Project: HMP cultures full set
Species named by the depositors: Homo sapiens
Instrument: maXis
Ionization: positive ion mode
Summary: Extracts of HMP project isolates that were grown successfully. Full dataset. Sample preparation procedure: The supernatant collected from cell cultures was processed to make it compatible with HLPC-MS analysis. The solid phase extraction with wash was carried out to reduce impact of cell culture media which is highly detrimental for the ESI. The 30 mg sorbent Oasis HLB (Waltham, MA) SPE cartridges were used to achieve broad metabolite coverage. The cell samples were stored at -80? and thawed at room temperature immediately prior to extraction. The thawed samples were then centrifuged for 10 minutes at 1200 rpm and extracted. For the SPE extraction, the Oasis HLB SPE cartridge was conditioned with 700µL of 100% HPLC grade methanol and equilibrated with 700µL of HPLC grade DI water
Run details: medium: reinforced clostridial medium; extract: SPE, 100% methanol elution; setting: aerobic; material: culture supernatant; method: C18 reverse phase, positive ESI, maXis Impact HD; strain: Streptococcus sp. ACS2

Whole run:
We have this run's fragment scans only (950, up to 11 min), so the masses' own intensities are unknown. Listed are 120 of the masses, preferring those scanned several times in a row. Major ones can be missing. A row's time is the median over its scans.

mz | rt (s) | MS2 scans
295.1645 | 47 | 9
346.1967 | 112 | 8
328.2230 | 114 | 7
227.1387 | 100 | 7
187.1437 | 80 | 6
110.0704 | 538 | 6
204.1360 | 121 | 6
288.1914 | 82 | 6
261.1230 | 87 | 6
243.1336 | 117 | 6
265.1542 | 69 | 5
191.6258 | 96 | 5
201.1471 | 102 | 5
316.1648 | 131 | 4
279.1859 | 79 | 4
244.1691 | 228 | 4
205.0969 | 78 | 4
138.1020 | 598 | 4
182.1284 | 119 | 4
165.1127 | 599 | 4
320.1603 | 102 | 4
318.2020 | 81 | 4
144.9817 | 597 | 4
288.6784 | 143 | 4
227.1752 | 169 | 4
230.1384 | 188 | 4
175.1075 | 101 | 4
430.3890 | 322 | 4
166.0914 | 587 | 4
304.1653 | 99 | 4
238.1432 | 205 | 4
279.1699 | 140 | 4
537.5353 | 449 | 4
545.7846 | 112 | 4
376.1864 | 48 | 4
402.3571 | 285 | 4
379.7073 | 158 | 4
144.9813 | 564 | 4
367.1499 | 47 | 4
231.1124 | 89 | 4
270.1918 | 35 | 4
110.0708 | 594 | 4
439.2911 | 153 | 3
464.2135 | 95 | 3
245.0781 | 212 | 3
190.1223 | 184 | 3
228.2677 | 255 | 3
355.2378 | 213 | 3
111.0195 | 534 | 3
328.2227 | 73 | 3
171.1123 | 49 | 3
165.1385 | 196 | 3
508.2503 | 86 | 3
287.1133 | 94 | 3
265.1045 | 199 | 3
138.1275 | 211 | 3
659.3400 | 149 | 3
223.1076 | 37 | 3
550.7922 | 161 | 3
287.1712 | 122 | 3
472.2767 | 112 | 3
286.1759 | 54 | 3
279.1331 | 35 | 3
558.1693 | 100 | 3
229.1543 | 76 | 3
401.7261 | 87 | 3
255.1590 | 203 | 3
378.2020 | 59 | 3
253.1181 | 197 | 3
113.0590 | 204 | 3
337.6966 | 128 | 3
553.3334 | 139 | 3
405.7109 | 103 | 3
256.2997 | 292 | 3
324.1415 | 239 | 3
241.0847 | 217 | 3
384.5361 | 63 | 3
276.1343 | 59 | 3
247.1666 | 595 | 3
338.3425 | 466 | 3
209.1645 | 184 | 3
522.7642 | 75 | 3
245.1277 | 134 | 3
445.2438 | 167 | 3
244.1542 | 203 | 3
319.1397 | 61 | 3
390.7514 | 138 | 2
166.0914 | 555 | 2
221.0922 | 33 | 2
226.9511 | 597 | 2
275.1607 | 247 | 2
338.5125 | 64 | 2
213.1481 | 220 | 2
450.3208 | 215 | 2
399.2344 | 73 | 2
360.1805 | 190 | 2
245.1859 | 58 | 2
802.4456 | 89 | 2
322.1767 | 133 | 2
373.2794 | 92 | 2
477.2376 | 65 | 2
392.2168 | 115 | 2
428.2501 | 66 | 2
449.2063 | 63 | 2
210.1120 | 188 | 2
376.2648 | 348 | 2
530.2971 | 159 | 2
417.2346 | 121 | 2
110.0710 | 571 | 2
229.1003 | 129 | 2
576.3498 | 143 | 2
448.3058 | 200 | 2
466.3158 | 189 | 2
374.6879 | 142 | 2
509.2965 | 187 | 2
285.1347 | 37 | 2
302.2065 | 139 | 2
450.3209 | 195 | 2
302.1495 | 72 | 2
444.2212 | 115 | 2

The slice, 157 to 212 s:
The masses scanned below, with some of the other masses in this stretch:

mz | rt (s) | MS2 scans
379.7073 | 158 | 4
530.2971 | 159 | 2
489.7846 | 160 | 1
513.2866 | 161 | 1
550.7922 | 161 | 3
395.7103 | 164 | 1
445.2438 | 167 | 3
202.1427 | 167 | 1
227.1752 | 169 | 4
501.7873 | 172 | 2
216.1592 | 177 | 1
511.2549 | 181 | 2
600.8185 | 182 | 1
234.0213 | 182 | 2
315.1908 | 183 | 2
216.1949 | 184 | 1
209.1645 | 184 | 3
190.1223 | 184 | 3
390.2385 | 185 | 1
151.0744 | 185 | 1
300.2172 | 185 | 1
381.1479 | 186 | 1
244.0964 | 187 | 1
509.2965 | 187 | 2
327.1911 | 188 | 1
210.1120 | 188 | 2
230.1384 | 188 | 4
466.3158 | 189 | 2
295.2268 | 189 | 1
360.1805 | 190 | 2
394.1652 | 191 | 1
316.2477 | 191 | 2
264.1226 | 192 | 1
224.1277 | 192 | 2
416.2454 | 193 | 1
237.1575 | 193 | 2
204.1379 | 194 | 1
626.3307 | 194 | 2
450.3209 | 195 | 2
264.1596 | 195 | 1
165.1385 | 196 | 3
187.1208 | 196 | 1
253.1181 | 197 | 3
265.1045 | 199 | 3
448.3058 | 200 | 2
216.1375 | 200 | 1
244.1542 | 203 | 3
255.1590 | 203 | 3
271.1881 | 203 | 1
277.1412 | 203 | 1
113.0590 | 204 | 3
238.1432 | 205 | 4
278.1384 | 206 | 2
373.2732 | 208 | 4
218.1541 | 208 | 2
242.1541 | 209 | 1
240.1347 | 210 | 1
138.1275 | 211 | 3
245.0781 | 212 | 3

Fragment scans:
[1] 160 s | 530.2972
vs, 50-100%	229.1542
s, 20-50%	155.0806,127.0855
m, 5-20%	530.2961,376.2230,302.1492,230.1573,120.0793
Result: Likely formula C27H39N5O6 ([M+H]+, ion C27H40N5O6+). Likely class: Polypeptides.
Peak formulas, by exact mass: 127.0855 = C6H11N2O+; 155.0806 = C7H11N2O2+; 229.1542 = C11H21N2O3+; 302.1492 = C16H20N3O3+; 530.2961 = C27H40N5O6+ (precursor)
Possible structures for C27H39N5O6 [M+H]+ (probability): CCC(C)C(NC(=O)C1CCCN1C(=O)C(Cc1ccccc1)NC(=O)C1CCCN1C(=O)CN)C(=O)O, p=49%; CC(C)CC(NC(=O)C1CCCN1C(=O)C(Cc1ccccc1)NC(=O)C1CCCN1C(=O)CN)C(=O)O, p=21%; not listed, p=30%

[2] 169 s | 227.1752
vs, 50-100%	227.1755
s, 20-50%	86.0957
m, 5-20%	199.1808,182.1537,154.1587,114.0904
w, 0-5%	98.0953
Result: Ion formula C12H23N2O2+; adduct and structure open. Likely class: Carboxylic acids and derivatives.
Peak formulas, by exact mass: 86.0957 = C5H12N+ (loss of C7H11NO2); 98.0953 = C6H12N+ (loss of C6H11NO2); 114.0904 = C6H12NO+ (loss of C6H11NO); 154.1587 = C10H20N+ (loss of C2H3NO2); 182.1537 = C11H20NO+ (loss of CH3NO); 199.1808 = C11H23N2O+ (loss of CO); 227.1755 = C12H23N2O2+ (precursor)

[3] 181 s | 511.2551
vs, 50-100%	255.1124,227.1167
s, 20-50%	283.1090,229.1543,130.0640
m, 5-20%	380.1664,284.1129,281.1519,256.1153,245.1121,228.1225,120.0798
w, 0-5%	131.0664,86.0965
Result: Likely formula C27H34N4O6 ([M+H]+, ion C27H35N4O6+).
Peak formulas, by exact mass: 86.0965 = C5H12N+; 130.0640 = C9H8N+; 227.1167 = C14H15N2O+; 229.1543 = C11H21N2O3+; 245.1121 = C10H17N2O5+; 255.1124 = C15H15N2O2+; 281.1519 = C19H21O2+

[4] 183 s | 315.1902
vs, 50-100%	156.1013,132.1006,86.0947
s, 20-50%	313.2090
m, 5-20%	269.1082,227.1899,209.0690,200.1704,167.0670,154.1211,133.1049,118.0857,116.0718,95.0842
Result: Best ion formula, uncertain: C15H27N2O5+.
Peak formulas, by exact mass: 86.0947 = C5H12N+; 95.0842 = C7H11+; 118.0857 = C5H12NO2+ (loss of C10H15NO3); 132.1006 = C6H14NO2+ (loss of C9H13NO3); 154.1211 = C9H16NO+ (loss of C6H11NO4); 156.1013 = C8H14NO2+ (loss of C7H13NO3)

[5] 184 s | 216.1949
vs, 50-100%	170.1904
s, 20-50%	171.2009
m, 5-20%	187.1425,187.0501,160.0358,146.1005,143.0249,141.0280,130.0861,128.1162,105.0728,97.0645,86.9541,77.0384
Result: Likely formula C12H25NO2 ([M+H]+, ion C12H26NO2+). Likely class: Carboxylic acids and derivatives.
Peak formulas, by exact mass: 77.0384 = C6H5+; 97.0645 = C6H9O+; 130.0861 = C6H12NO2+ (loss of C6H14); 170.1904 = C11H24N+ (loss of CH2O2)

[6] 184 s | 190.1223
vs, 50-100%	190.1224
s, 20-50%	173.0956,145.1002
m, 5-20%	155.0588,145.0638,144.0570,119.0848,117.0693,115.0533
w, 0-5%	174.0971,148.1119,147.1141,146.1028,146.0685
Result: Likely formula C12H15NO ([M+H]+, ion C12H16NO+).
Peak formulas, by exact mass: 115.0533 = C9H7+ (loss of C3H9NO); 117.0693 = C9H9+ (loss of C3H7NO); 119.0848 = C9H11+ (loss of C3H5NO); 144.0570 = C10H8O+•; 145.0638 = C10H9O+ (loss of C2H7N); 145.1002 = C11H13+ (loss of CH3NO); 148.1119 = C10H14N+ (loss of C2H2O); 173.0956 = C12H13O+ (loss of NH3); 190.1224 = C12H16NO+ (precursor)

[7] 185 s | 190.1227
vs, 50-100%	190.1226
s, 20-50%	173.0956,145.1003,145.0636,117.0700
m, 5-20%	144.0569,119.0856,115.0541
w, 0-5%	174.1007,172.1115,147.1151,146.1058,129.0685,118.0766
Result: Ion formula C12H16NO+; adduct and structure open.
Peak formulas, by exact mass: 115.0541 = C9H7+ (loss of C3H9NO); 117.0700 = C9H9+ (loss of C3H7NO); 119.0856 = C9H11+ (loss of C3H5NO); 129.0685 = C10H9+ (loss of C2H7NO); 144.0569 = C10H8O+•; 145.0636 = C10H9O+ (loss of C2H7N); 145.1003 = C11H13+ (loss of CH3NO); 147.1151 = C11H15+ (loss of HNCO); 172.1115 = C12H14N+ (loss of H2O); 173.0956 = C12H13O+ (loss of NH3); 190.1226 = C12H16NO+ (precursor)

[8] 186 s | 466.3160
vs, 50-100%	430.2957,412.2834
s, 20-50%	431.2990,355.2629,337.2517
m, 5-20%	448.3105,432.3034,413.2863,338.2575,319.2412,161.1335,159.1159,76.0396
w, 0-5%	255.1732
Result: C26H43NO6, [M+H]+: glycohyocholic acid or an isomer (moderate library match). CC(CCC(=O)NCC(=O)O)C1CCC2C3C(O)C(O)C4CC(O)CCC4(C)C3CCC12C Alternative with the same formula: glycocholic acid (CC(CCC(=O)NCC(=O)O)C1CCC2C3C(O)CC4CC(O)CCC4(C)C3CC(O)C12C). (Lipids and lipid-like molecules > Steroids and steroid derivatives).
Peak formulas, by exact mass: 76.0396 = C2H6NO2+; 319.2412 = C24H31+; 337.2517 = C24H33O+; 355.2629 = C24H35O2+; 412.2834 = C26H38NO3+ (loss of 3 H2O); 430.2957 = C26H40NO4+ (loss of 2 H2O)

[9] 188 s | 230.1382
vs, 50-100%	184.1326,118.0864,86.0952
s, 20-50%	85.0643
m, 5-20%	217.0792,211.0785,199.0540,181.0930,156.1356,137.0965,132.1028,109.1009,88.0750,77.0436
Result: Likely formula C11H19NO4 ([M+H]+, ion C11H20NO4+). Likely class: Carboxylic acids and derivatives.
Peak formulas, by exact mass: 85.0643 = C5H9O+ (loss of C6H11NO3); 86.0952 = C5H12N+ (loss of C6H8O4); 88.0750 = C4H10NO+ (loss of C7H10O3); 109.1009 = C8H13+ (loss of C3H7NO4); 118.0864 = C5H12NO2+ (loss of C6H8O2); 137.0965 = C9H13O+ (loss of C2H7NO3); 184.1326 = C10H18NO2+ (loss of CH2O2)
Possible structures for C11H19NO4 [M+H]+ (probability): 3-methyl-2-(5-oxohexanoylamino)butanoic acid, CC(=O)CCCC(=O)NC(C(=O)O)C(C)C, p=15%; CCC(C)C(=O)C(=O)NC(C(=O)O)C(C)C (in silico), p=6%; 3-methyl-2-[(4-methyl-2-oxopentanoyl)amino]butanoic acid, CC(C)CC(=O)C(=O)NC(C(=O)O)C(C)C (in silico), p=3%; not listed, p=76%

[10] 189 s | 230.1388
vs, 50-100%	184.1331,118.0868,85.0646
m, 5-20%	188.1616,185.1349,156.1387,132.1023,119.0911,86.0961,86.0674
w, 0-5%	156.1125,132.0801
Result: Likely formula C11H19NO4 ([M+H]+, ion C11H20NO4+). Likely class: Carboxylic acids and derivatives.
Peak formulas, by exact mass: 85.0646 = C5H9O+ (loss of C6H11NO3); 86.0961 = C5H12N+ (loss of C6H8O4); 118.0868 = C5H12NO2+ (loss of C6H8O2); 132.0801 = C9H10N+; 132.1023 = C6H14NO2+ (loss of C5H6O2); 156.1387 = C9H18NO+ (loss of C2H2O3); 184.1331 = C10H18NO2+ (loss of CH2O2)
Possible structures for C11H19NO4 [M+H]+ (probability): 3-methyl-2-(5-oxohexanoylamino)butanoic acid, CC(=O)CCCC(=O)NC(C(=O)O)C(C)C, p=15%; CCC(C)C(=O)C(=O)NC(C(=O)O)C(C)C (in silico), p=6%; 3-methyl-2-[(4-methyl-2-oxopentanoyl)amino]butanoic acid, CC(C)CC(=O)C(=O)NC(C(=O)O)C(C)C (in silico), p=3%; not listed, p=76%

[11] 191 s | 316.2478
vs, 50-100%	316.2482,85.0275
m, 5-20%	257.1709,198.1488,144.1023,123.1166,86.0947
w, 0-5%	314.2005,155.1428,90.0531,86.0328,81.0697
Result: Level 3: CAR 10:0 | C17H33NO4 | [M+H]+.
Peak formulas, by exact mass: 81.0697 = C6H9+; 85.0275 = C4H5O2+; 86.0947 = C5H12N+; 123.1166 = C9H15+ (loss of C8H19NO4); 144.1023 = C7H14NO2+ (loss of C10H20O2); 155.1428 = C10H19O+ (loss of C7H15NO3); 198.1488 = C11H20NO2+ (loss of C6H14O2); 316.2482 = C17H34NO4+ (precursor)

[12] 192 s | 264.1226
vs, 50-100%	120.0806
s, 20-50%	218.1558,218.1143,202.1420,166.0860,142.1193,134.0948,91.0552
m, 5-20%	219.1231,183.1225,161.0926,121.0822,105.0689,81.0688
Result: Likely formula C14H17NO4 ([M+H]+, ion C14H18NO4+).

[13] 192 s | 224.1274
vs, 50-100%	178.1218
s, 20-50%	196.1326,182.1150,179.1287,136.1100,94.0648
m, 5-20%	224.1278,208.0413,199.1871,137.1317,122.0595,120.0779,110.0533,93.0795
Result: Ion formula C12H18NO3+; adduct and structure open.
Peak formulas, by exact mass: 94.0648 = C6H8N+ (loss of C6H10O3); 122.0595 = C7H8NO+ (loss of C5H10O2); 137.1317 = C10H17+ (loss of C2HNO3); 178.1218 = C11H16NO+ (loss of CH2O2); 179.1287 = C11H17NO+•; 196.1326 = C11H18NO2+ (loss of CO); 224.1278 = C12H18NO3+ (precursor)

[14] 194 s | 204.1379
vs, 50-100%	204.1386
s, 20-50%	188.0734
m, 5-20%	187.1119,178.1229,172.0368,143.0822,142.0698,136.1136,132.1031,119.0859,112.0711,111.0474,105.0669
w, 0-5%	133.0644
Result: Likely formula C13H17NO ([M+H]+, ion C13H18NO+).

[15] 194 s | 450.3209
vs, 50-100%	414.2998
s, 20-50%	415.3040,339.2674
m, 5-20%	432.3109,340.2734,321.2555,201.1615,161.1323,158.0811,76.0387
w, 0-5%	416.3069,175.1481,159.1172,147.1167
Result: Level 3: C26H43NO5 | [M+H]+ | Glycoursodeoxycholic acid or isomer | CC(CCC(=O)NCC(=O)O)C1CCC2C3C(O)CC4CC(O)CCC4(C)C3CCC12C Could also be glycodeoxycholic acid (CC(CCC(=O)NCC(=O)O)C1CCC2C3CCC4CC(O)CCC4(C)C3CC(O)C12C). Belongs to Lipids and lipid-like molecules / Steroids and steroid derivatives.
Peak formulas, by exact mass: 147.1167 = C11H15+; 158.0811 = C7H12NO3+; 161.1323 = C12H17+; 175.1481 = C13H19+; 201.1615 = C15H21+; 321.2555 = C24H33+; 339.2674 = C24H35O+; 414.2998 = C26H40NO3+ (loss of 2 H2O); 432.3109 = C26H42NO4+ (loss of H2O)

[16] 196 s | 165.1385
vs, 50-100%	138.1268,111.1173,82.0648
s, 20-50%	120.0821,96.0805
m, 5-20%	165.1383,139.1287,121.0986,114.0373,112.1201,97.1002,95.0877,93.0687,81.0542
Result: Likely formula C10H16N2 ([M+H]+, ion C10H17N2+).
Peak formulas, by exact mass: 82.0648 = C5H8N+ (loss of C5H9N); 93.0687 = C7H9+ (loss of C3H8N2); 96.0805 = C6H10N+ (loss of C4H7N); 97.1002 = C7H13+ (loss of C3H4N2); 111.1173 = C8H15+ (loss of C2H2N2); 138.1268 = C9H16N+ (loss of HCN); 165.1383 = C10H17N2+ (precursor)

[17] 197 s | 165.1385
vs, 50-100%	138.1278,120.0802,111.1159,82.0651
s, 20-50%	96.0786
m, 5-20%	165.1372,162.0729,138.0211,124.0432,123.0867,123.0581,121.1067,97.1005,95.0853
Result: Likely formula C10H16N2 ([M+H]+, ion C10H17N2+).
Peak formulas, by exact mass: 82.0651 = C5H8N+ (loss of C5H9N); 95.0853 = C7H11+ (loss of C3H6N2); 97.1005 = C7H13+ (loss of C3H4N2); 111.1159 = C8H15+ (loss of C2H2N2); 138.1278 = C9H16N+ (loss of HCN); 165.1372 = C10H17N2+ (precursor)

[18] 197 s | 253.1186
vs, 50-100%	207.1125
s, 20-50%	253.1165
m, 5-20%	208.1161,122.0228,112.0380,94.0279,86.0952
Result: Likely formula C12H16N2O4 ([M+H]+, ion C12H17N2O4+). Likely class: Carboxylic acids and derivatives.
Peak formulas, by exact mass: 86.0952 = C5H12N+ (loss of C7H5NO4); 94.0279 = C5H4NO+ (loss of C7H13NO3); 112.0380 = C5H6NO2+ (loss of C7H11NO2); 122.0228 = C6H4NO2+ (loss of C6H13NO2); 207.1125 = C11H15N2O2+ (loss of CH2O2); 253.1165 = C12H17N2O4+ (precursor)
Possible structures for C12H16N2O4 [M+H]+ (probability): CC(C)CC(NC(=O)c1ncccc1O)C(=O)O (in silico), p=9%; CC(C)CC(NC(=O)c1cccc(=O)[nH]1)C(=O)O, p=5%; not listed, p=86%

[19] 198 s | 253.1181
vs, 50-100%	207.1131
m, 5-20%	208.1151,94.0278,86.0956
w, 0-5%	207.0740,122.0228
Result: Likely formula C12H16N2O4 ([M+H]+, ion C12H17N2O4+). Likely class: Carboxylic acids and derivatives.
Peak formulas, by exact mass: 86.0956 = C5H12N+ (loss of C7H5NO4); 94.0278 = C5H4NO+ (loss of C7H13NO3); 122.0228 = C6H4NO2+ (loss of C6H13NO2); 207.0740 = C10H11N2O3+ (loss of C2H6O); 207.1131 = C11H15N2O2+ (loss of CH2O2)
Possible structures for C12H16N2O4 [M+H]+ (probability): CC(C)CC(NC(=O)c1ncccc1O)C(=O)O (in silico), p=9%; CC(C)CC(NC(=O)c1cccc(=O)[nH]1)C(=O)O, p=5%; not listed, p=86%

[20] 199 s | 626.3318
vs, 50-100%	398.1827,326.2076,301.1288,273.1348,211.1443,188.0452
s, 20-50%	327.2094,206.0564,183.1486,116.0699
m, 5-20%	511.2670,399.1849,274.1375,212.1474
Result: Likely formula C31H43N7O7 ([M+H]+, ion C31H44N7O7+). Likely class: Carboxylic acids and derivatives.
Peak formulas, by exact mass: 116.0699 = C5H10NO2+; 183.1486 = C10H19N2O+; 188.0452 = C9H6N3O2+; 211.1443 = C11H19N2O2+; 398.1827 = C20H24N5O4+

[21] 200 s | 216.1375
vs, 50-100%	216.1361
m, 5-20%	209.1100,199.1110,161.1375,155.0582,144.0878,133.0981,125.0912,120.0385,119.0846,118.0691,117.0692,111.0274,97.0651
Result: Best ion formula, uncertain: C14H18NO+.

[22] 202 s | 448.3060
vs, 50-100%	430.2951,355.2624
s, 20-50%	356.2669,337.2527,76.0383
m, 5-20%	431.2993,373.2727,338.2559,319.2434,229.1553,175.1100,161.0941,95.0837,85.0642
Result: Likely formula C26H41NO5 ([M+H]+, ion C26H42NO5+). Likely class: Steroids and steroid derivatives.
Peak formulas, by exact mass: 76.0383 = C2H6NO2+; 85.0642 = C5H9O+; 161.0941 = C11H13O+; 175.1100 = C12H15O+; 337.2527 = C24H33O+; 355.2624 = C24H35O2+ (loss of C2H7NO3); 373.2727 = C24H37O3+ (loss of C2H5NO2); 430.2951 = C26H40NO4+ (loss of H2O)
Possible structures for C26H41NO5 [M+H]+ (probability): 7-oxo-glycolithocholate, CC(CCC(=O)NCC(=O)O)C1CCC2C3C(=O)CC4CC(O)CCC4(C)C3CCC12C, p=19%; CC(CCC(=O)NCC(=O)O)C1CCC2C3CC(=O)C4CC(O)CCC4(C)C3CCC12C (in silico), p=4%; not listed, p=77%

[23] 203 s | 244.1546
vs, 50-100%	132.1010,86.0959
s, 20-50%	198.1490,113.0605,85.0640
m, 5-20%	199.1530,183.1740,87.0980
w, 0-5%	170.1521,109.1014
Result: Ion formula C12H22NO4+; adduct and structure open. Likely class: Carboxylic acids and derivatives.
Peak formulas, by exact mass: 85.0640 = C5H9O+ (loss of C7H13NO3); 86.0959 = C5H12N+ (loss of C7H10O4); 109.1014 = C8H13+ (loss of C4H9NO4); 132.1010 = C6H14NO2+ (loss of C6H8O2); 170.1521 = C10H20NO+ (loss of C2H2O3); 198.1490 = C11H20NO2+ (loss of CH2O2)

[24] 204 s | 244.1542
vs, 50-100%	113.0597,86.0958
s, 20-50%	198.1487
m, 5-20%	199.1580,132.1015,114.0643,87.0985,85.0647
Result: Ion formula C12H22NO4+; adduct and structure open. Likely class: Carboxylic acids and derivatives.
Peak formulas, by exact mass: 85.0647 = C5H9O+ (loss of C7H13NO3); 86.0958 = C5H12N+ (loss of C7H10O4); 113.0597 = C6H9O2+ (loss of C6H13NO2); 132.1015 = C6H14NO2+ (loss of C6H8O2); 198.1487 = C11H20NO2+ (loss of CH2O2)

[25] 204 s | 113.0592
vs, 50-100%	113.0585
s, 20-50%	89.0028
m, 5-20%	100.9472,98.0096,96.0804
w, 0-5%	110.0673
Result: Ion formula C6H9O2+; adduct and structure open. May be an in-source fragment.

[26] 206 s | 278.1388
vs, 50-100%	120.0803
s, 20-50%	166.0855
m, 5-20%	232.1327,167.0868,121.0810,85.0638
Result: Likely formula C15H19NO4 ([M+H]+, ion C15H20NO4+). Likely class: Carboxylic acids and derivatives.
Peak formulas, by exact mass: 85.0638 = C5H9O+ (loss of C10H11NO3); 166.0855 = C9H12NO2+ (loss of C6H8O2); 232.1327 = C14H18NO2+ (loss of CH2O2)
Possible structures for C15H19NO4 [M+H]+ (probability): CC(C)CC(=O)C(=O)NC(Cc1ccccc1)C(=O)O (in silico), p=7%; 2-(5-oxohexanoylamino)-3-phenylpropanoic acid, CC(=O)CCCC(=O)NC(Cc1ccccc1)C(=O)O, p=5%; not listed, p=88%

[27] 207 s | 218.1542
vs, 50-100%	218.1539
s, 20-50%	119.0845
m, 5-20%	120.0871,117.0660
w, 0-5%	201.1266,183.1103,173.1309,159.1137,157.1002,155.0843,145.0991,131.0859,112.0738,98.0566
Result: Ion formula C14H20NO+; adduct and structure open.
Peak formulas, by exact mass: 112.0738 = C6H10NO+ (loss of C8H10); 119.0845 = C9H11+ (loss of C5H9NO); 131.0859 = C10H11+ (loss of C4H9NO); 155.0843 = C12H11+; 157.1002 = C12H13+ (loss of C2H7NO); 173.1309 = C13H17+ (loss of CH3NO); 201.1266 = C14H17O+ (loss of NH3); 218.1539 = C14H20NO+ (precursor)

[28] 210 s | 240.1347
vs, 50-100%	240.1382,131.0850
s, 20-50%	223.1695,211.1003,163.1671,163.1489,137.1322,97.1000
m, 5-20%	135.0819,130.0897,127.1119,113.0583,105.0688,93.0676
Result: Fragments with one fitting formula: 137.1322 C10H17+, 131.0850 C10H11+, 127.1119 C8H15O+, 105.0688 C8H9+, 97.1000 C7H13+. Formula candidates: C11H18N3O3+ 0.12.

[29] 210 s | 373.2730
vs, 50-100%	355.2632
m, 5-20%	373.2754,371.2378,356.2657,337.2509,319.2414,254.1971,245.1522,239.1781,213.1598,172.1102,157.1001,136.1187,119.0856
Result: Ion formula C24H37O3+; adduct and structure open. Likely class: Steroids and steroid derivatives.
Peak formulas, by exact mass: 119.0856 = C9H11+; 157.1001 = C12H13+; 239.1781 = C18H23+ (loss of C6H14O3); 245.1522 = C16H21O2+ (loss of C8H16O); 319.2414 = C24H31+ (loss of 3 H2O); 337.2509 = C24H33O+ (loss of 2 H2O); 355.2632 = C24H35O2+ (loss of H2O); 373.2754 = C24H37O3+ (precursor)

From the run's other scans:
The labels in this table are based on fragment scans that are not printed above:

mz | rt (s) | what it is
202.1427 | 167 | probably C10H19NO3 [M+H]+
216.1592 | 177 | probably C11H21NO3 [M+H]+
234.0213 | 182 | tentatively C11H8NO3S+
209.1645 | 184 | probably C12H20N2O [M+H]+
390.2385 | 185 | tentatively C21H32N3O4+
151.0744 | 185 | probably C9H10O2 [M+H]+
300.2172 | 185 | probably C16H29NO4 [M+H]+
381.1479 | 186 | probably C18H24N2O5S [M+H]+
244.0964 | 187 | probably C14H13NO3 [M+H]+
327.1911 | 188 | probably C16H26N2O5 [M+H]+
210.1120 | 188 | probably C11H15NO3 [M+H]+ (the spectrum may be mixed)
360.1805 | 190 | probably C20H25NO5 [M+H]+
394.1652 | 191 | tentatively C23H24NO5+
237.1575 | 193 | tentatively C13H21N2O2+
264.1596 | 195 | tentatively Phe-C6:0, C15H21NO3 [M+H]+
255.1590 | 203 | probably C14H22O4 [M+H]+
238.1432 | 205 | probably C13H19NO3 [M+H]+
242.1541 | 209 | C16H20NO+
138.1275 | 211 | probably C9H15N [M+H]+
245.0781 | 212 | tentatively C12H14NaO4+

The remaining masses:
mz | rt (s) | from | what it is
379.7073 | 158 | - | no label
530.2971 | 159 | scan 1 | probably C27H39N5O6 [M+H]+
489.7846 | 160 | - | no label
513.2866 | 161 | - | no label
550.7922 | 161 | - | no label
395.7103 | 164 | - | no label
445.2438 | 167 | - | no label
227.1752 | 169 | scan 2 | C12H23N2O2+
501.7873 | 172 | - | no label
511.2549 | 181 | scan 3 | probably C27H34N4O6 [M+H]+
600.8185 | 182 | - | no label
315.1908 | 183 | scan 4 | tentatively C15H27N2O5+
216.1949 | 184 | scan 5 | probably C12H25NO2 [M+H]+
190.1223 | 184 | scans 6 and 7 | probably C12H15NO [M+H]+
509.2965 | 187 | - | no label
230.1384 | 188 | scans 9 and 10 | probably C11H19NO4 [M+H]+
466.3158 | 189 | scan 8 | tentatively glycohyocholic acid or an isomer, C26H43NO6 [M+H]+
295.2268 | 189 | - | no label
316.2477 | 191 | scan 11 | CAR 10:0, C17H33NO4 [M+H]+
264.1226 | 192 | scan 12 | probably C14H17NO4 [M+H]+
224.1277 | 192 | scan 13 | C12H18NO3+
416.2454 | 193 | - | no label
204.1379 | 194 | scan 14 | probably C13H17NO [M+H]+
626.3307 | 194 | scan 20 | probably C31H43N7O7 [M+H]+
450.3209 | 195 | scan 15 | tentatively Glycoursodeoxycholic acid or an isomer, C26H43NO5 [M+H]+
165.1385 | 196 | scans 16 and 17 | probably C10H16N2 [M+H]+
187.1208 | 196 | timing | probably [M+Na]+ of the molecule that gives 165.1385 (C10H16N2)
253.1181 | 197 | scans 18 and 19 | probably C12H16N2O4 [M+H]+
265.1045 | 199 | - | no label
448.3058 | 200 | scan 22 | probably C26H41NO5 [M+H]+
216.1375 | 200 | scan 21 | tentatively C14H18NO+
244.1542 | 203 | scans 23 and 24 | C12H22NO4+
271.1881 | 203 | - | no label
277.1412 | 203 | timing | probably [M+Na]+ of the molecule that gives 255.1590 (C14H22O4)
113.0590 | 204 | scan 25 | probably C6H9O2+
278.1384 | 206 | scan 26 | probably C15H19NO4 [M+H]+
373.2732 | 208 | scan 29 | C24H37O3+
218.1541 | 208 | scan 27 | C14H20NO+
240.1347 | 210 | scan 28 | no label

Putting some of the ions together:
- At 196 s, 2 masses probably come from one molecule, C10H16N2: 165.1385 [M+H]+ and 187.1208 [M+Na]+.
- At 203 s, 2 masses probably come from one molecule, C14H22O4: 255.1590 [M+H]+ and 277.1412 [M+Na]+.